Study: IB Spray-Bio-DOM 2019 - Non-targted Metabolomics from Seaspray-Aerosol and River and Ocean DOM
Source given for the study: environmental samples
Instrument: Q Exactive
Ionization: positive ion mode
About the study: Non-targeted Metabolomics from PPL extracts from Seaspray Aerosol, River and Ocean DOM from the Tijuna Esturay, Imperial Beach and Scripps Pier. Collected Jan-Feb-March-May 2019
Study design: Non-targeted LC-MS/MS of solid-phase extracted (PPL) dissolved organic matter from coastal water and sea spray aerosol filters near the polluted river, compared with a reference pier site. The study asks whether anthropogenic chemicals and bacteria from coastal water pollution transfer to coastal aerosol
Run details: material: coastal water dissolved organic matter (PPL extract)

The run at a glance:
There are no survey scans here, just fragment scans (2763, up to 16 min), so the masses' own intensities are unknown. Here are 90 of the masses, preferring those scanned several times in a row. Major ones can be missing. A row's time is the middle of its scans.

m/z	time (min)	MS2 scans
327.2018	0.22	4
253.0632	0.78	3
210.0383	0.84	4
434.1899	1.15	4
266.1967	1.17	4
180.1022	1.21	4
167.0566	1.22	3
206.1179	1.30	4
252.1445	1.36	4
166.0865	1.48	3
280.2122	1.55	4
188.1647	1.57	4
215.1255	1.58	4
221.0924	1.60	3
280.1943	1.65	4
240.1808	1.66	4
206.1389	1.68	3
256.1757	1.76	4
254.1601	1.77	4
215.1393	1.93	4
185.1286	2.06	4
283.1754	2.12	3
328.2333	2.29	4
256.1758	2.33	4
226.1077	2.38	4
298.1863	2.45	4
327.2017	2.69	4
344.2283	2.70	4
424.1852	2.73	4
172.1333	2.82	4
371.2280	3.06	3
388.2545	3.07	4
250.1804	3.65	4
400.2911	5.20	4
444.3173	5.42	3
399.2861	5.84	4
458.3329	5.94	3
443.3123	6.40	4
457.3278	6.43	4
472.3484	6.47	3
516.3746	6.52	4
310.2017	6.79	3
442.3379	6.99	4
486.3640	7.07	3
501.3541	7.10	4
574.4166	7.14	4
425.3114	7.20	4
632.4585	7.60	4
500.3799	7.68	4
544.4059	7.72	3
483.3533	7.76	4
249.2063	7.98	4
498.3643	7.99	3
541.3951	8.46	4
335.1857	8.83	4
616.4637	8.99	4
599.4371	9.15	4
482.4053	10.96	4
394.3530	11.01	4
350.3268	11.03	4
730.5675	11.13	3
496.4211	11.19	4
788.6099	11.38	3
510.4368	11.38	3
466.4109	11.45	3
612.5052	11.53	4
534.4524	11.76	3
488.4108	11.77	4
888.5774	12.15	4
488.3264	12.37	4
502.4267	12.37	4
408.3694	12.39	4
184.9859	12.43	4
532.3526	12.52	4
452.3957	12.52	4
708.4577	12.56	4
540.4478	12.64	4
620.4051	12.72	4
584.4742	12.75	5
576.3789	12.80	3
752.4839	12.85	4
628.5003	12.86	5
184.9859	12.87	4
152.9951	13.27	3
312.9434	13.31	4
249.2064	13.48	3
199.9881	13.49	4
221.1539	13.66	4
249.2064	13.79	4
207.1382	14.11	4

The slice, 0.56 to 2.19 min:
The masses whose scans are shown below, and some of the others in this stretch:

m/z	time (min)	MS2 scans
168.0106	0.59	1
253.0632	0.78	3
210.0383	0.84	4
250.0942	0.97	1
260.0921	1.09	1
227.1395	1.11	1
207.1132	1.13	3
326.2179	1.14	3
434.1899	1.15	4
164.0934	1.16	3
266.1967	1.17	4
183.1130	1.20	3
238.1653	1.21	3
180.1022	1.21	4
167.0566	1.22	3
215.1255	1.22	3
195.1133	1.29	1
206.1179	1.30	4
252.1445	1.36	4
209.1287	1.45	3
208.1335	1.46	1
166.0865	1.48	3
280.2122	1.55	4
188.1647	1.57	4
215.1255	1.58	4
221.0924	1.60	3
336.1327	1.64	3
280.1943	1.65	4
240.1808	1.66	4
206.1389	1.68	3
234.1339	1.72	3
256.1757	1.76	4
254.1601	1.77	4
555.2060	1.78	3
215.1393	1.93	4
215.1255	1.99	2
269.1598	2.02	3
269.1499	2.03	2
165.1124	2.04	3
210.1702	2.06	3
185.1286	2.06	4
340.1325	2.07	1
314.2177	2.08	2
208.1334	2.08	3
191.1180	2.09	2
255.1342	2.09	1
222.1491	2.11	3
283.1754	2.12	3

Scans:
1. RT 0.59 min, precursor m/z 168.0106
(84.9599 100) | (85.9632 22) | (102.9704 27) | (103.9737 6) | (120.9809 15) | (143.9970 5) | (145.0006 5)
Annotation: Reads as inorganic or metal-containing ion.

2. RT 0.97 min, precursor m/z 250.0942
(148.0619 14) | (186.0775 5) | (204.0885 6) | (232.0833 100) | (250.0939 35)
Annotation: Likely formula C10H11N5O3 ([M+H]+, ion C10H12N5O3+).
Chance of each structure for C10H11N5O3 [M+H]+: O=C(O)C(=CCNc1ncnc2nc[nH]c12)CO (in silico): 8%; 8,5'-Cyclo-2'-deoxyadenosine, Nc1ncnc2c1nc1n2C2CC(O)C(O2)C1O: 6%; something else: 86%
Assigned peaks: 250.0939 = precursor; 232.0833 = C10H10N5O2+; 204.0885 = C9H10N5O+; 186.0775 = C9H8N5+; 148.0619 = C6H6N5+

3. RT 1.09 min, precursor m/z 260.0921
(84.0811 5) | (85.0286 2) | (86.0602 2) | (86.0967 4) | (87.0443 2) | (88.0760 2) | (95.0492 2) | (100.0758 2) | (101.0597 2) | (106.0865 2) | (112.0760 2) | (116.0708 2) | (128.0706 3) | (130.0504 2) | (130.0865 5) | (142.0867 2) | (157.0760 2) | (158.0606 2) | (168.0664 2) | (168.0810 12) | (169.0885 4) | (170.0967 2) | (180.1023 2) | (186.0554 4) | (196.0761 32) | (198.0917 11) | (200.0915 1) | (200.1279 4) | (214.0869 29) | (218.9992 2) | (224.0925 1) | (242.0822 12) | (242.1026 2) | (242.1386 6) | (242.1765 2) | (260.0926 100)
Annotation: Likely formula C14H13NO4 ([M+H]+, ion C14H14NO4+).
Assigned peaks: 260.0926 = precursor; 242.0822 = C14H12NO3+; 214.0869 = C13H12NO2+; 198.0917 = C13H12NO+; 196.0761 = C13H10NO+; 186.0554 = C11H8NO2+; 170.0967 = C12H12N+; 169.0885 = C12H11N+•; 168.0810 = C12H10N+; 168.0664 = C8H10NO3+; 158.0606 = C10H8NO+; 130.0504 = C5H8NO3+; 128.0706 = C6H10NO2+; 112.0760 = C6H10NO+; 101.0597 = C5H9O2+; 95.0492 = C6H7O+; 87.0443 = C4H7O2+; 86.0602 = C4H8NO+; 85.0286 = C4H5O2+

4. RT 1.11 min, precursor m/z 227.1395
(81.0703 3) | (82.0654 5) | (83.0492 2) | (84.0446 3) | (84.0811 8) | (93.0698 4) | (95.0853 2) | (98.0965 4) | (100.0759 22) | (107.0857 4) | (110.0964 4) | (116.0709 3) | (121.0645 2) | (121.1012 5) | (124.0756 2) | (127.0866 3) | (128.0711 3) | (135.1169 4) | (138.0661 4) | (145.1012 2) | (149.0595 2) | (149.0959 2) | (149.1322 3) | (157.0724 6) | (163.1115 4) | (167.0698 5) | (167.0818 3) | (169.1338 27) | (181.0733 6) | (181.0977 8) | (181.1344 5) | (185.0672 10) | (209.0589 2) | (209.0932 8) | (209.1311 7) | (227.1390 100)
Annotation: Ion formula probably C11H19N2O3+.
Assigned peaks: 227.1390 = precursor; 181.1344 = C10H17N2O+; 181.0977 = C9H13N2O2+; 181.0733 = C9H11NO3+•; 169.1338 = C9H17N2O+; 167.0818 = C8H11N2O2+; 167.0698 = C9H11O3+; 149.0959 = C10H13O+; 149.0595 = C9H9O2+; 135.1169 = C10H15+; 128.0711 = C6H10NO2+; 127.0866 = C6H11N2O+; 124.0756 = C7H10NO+; 121.1012 = C9H13+; 121.0645 = C8H9O+; 116.0709 = C5H10NO2+; 110.0964 = C7H12N+; 107.0857 = C8H11+; 100.0759 = C5H10NO+; 98.0965 = C6H12N+; 95.0853 = C7H11+; 93.0698 = C7H9+; 84.0811 = C5H10N+; 84.0446 = C4H6NO+; 83.0492 = C5H7O+; 82.0654 = C5H8N+; 81.0703 = C6H9+

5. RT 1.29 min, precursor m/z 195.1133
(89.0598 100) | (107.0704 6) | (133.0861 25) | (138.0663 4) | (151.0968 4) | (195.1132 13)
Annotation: Likely formula C10H14N2O2 ([M+H]+, ion C10H15N2O2+).
Chance of each structure for C10H14N2O2 [M+H]+: O=C1C2CCCN2C(=O)C2CCCN12: 6%; Laccarin, CC(O)=C1C(O)=NC2C1=NCCC2C: 4%; something else: 90%

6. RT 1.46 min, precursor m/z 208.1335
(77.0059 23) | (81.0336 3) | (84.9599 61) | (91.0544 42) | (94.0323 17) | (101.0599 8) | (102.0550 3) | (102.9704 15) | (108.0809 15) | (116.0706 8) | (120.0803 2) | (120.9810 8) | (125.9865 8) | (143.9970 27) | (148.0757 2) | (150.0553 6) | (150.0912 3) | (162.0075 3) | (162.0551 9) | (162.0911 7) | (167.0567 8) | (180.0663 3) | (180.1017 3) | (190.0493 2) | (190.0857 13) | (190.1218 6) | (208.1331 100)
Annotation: Ion formula C12H18NO2+; adduct and structure open.

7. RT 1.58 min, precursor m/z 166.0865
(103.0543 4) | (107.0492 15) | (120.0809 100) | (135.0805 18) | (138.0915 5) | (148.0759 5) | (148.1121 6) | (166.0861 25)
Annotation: Phenylalanine, C9H11NO2, [M+H]+, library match (level 2). SMILES NC(Cc1ccccc1)C(=O)O.
Assigned peaks: 166.0861 = precursor; 120.0809 = C8H10N+; 107.0492 = C7H7O+; 103.0543 = C8H7+

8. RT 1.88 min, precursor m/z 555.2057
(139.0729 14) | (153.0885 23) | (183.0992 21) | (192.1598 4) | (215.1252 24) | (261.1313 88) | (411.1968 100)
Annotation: Unassigned.

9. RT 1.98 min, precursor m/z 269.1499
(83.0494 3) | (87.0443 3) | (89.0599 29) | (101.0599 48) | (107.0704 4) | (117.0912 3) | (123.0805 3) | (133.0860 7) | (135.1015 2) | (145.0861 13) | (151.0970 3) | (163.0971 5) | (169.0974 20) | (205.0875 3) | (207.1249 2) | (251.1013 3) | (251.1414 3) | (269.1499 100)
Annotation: Ion formula probably C13H21N2O4+.
Assigned peaks: 269.1499 = precursor; 169.0974 = C8H13N2O2+; 163.0971 = C7H15O4+; 151.0970 = C6H15O4+; 145.0861 = C7H13O3+; 135.1015 = C6H15O3+; 123.0805 = C8H11O+; 117.0912 = C6H13O2+; 107.0704 = C4H11O3+; 101.0599 = C5H9O2+; 89.0599 = C4H9O2+; 87.0443 = C4H7O2+; 83.0494 = C5H7O+

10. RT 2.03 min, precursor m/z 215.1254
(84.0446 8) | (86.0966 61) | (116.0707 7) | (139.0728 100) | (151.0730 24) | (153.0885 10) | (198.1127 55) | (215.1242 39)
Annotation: Likely formula C7H14N6O2 ([M+H]+, ion C7H15N6O2+).
Assigned peaks: 215.1242 = precursor; 84.0446 = C4H6NO+

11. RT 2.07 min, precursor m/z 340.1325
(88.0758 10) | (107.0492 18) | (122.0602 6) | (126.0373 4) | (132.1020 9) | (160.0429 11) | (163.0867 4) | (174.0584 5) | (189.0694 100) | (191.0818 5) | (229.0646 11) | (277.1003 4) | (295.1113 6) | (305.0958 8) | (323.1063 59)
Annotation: Ion formula C15H22N3O4S+; adduct and structure open. Likely class: Carboxylic acids and derivatives.
Assigned peaks: 323.1063 = C15H19N2O4S+; 305.0958 = C15H17N2O3S+; 295.1113 = C14H19N2O3S+; 277.1003 = C14H17N2O2S+; 229.0646 = C9H13N2O3S+; 191.0818 = C10H11N2O2+; 189.0694 = C7H13N2O2S+; 174.0584 = C7H12NO2S+; 163.0867 = C9H11N2O+; 160.0429 = C6H10NO2S+; 132.1020 = C6H14NO2+; 126.0373 = C6H8NS+; 122.0602 = C7H8NO+; 107.0492 = C7H7O+; 88.0758 = C4H10NO+

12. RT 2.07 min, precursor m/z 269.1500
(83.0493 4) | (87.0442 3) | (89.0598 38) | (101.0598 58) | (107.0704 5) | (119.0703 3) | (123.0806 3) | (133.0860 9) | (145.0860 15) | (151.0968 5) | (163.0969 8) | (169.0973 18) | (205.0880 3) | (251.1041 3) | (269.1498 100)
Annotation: Ion formula probably C13H21N2O4+.
Assigned peaks: 269.1498 = precursor; 169.0973 = C8H13N2O2+; 163.0969 = C7H15O4+; 151.0968 = C6H15O4+; 145.0860 = C7H13O3+; 123.0806 = C8H11O+; 119.0703 = C5H11O3+; 107.0704 = C4H11O3+; 101.0598 = C5H9O2+; 89.0598 = C4H9O2+; 87.0442 = C4H7O2+; 83.0493 = C5H7O+

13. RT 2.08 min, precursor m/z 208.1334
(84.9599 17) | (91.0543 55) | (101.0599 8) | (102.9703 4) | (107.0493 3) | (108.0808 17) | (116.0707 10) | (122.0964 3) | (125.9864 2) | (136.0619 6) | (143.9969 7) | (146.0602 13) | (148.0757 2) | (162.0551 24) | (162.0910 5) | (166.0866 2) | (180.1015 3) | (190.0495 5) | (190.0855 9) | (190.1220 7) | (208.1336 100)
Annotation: Ion formula C12H18NO2+; adduct and structure open.
Assigned peaks: 208.1336 = precursor; 190.1220 = C12H16NO+; 180.1015 = C10H14NO2+; 166.0866 = C9H12NO2+; 162.0910 = C10H12NO+; 148.0757 = C9H10NO+; 146.0602 = C9H8NO+; 122.0964 = C8H12N+; 116.0707 = C5H10NO2+; 108.0808 = C7H10N+; 107.0493 = C7H7O+; 101.0599 = C5H9O2+; 91.0543 = C7H7+

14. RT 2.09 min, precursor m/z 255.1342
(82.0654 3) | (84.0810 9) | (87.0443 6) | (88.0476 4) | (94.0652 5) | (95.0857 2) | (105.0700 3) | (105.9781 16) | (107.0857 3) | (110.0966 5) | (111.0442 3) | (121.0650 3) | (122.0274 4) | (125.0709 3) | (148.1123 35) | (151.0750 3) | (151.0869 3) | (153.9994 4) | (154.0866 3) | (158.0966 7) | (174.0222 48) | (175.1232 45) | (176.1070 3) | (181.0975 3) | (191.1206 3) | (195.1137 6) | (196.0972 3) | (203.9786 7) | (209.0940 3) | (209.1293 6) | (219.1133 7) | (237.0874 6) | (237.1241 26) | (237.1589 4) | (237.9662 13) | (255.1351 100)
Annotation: Ion formula C12H19N2O4+; adduct and structure open. Likely class: Carboxylic acids and derivatives.
Assigned peaks: 255.1351 = precursor; 237.1241 = C12H17N2O3+; 219.1133 = C12H15N2O2+; 209.1293 = C11H17N2O2+; 196.0972 = C10H14NO3+; 195.1137 = C10H15N2O2+; 181.0975 = C9H13N2O2+; 176.1070 = C11H14NO+; 175.1232 = C11H15N2+; 158.0966 = C11H12N+; 154.0866 = C8H12NO2+; 151.0869 = C8H11N2O+; 151.0750 = C9H11O2+; 148.1123 = C10H14N+; 125.0709 = C6H9N2O+; 121.0650 = C8H9O+; 111.0442 = C6H7O2+; 110.0966 = C7H12N+; 107.0857 = C8H11+; 105.0700 = C8H9+; 95.0857 = C7H11+; 94.0652 = C6H8N+; 87.0443 = C4H7O2+; 84.0810 = C5H10N+; 82.0654 = C5H8N+

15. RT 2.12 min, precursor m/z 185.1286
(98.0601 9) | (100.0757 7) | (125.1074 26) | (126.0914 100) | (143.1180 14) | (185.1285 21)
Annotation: Ion formula C9H17N2O2+; adduct and structure open.
Assigned peaks: 185.1285 = precursor; 143.1180 = C7H15N2O+; 126.0914 = C7H12NO+; 125.1074 = C7H13N2+; 100.0757 = C5H10NO+; 98.0601 = C5H8NO+

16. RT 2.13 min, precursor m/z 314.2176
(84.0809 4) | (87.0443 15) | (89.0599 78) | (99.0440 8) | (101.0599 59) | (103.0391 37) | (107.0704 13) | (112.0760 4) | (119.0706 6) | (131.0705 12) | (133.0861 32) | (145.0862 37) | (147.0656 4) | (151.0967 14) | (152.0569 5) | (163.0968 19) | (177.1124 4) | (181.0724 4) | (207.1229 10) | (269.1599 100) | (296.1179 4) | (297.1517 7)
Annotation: Likely formula C13H28O7 ([M+NH4]+, ion C13H32NO7+).
Assigned peaks: 269.1599 = C11H25O7+; 163.0968 = C7H15O4+; 151.0967 = C6H15O4+; 147.0656 = C6H11O4+; 145.0862 = C7H13O3+; 131.0705 = C6H11O3+; 119.0706 = C5H11O3+; 107.0704 = C4H11O3+; 103.0391 = C4H7O3+; 101.0599 = C5H9O2+; 99.0440 = C5H7O2+; 89.0599 = C4H9O2+; 87.0443 = C4H7O2+

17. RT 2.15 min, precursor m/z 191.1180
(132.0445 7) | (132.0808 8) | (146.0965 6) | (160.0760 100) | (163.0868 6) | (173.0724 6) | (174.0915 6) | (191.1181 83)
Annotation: Level 3: C11H14N2O | [M+H]+ | alline or isomer | CN1CCC2(O)c3ccccc3NC12.
Assigned peaks: 191.1181 = precursor; 160.0760 = C10H10NO+; 132.0808 = C9H10N+; 132.0445 = C8H6NO+

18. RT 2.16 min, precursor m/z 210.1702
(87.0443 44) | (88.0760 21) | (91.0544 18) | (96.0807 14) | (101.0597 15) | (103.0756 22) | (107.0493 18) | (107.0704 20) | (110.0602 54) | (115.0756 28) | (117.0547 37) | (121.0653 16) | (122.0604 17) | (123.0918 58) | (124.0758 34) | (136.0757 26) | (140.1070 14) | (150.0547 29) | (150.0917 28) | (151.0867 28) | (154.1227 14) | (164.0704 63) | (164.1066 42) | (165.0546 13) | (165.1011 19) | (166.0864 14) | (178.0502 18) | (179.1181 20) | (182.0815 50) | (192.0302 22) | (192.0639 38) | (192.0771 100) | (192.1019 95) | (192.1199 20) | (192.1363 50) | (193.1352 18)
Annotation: Ion formula C9H24NO4+; adduct and structure open. This scan alone may not settle the call.

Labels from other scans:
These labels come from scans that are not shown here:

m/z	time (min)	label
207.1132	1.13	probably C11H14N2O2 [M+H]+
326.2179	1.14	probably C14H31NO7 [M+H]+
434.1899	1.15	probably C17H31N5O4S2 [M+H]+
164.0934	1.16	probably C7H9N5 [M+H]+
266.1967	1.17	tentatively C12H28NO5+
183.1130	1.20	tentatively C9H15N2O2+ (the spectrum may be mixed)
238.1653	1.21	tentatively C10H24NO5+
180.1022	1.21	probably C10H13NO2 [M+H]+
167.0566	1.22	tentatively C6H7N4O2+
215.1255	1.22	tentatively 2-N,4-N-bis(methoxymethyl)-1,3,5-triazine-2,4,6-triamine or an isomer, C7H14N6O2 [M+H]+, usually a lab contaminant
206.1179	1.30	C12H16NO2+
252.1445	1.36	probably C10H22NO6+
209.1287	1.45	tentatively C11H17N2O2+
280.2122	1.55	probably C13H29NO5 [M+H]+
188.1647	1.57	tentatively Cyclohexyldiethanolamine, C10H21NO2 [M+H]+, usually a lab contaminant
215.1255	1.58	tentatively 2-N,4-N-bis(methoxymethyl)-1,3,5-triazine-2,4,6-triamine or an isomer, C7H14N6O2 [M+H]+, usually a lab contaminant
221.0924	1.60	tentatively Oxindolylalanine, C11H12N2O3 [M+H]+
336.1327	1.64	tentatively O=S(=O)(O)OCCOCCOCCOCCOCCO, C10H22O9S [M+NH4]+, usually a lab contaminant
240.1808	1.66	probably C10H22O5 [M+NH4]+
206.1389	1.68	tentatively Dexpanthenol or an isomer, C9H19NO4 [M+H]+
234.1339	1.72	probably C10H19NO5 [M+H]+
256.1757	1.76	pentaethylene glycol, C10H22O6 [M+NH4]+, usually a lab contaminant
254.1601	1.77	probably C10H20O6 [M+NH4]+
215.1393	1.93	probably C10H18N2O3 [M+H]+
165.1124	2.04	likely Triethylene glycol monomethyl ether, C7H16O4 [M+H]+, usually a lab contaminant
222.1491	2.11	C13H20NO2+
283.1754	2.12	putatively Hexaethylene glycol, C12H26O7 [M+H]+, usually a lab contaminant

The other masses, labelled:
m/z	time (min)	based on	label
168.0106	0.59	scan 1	probably an inorganic or metal-containing ion
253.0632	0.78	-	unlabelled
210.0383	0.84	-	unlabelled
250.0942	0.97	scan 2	probably C10H11N5O3 [M+H]+
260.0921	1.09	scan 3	probably C14H13NO4 [M+H]+
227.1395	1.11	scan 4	tentatively C11H19N2O3+
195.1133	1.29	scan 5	probably C10H14N2O2 [M+H]+
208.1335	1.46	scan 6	probably C12H18NO2+
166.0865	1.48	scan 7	putatively Phenylalanine, C9H11NO2 [M+H]+
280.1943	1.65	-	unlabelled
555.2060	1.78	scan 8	unlabelled
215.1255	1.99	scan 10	probably C7H14N6O2 [M+H]+
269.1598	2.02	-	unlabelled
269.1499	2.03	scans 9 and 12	tentatively C13H21N2O4+
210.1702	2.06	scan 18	probably C9H24NO4+
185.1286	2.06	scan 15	C9H17N2O2+
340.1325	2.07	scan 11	C15H22N3O4S+
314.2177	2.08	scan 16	probably C13H28O7 [M+NH4]+
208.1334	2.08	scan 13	C12H18NO2+
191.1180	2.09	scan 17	tentatively alline or an isomer, C11H14N2O [M+H]+
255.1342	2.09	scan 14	C12H19N2O4+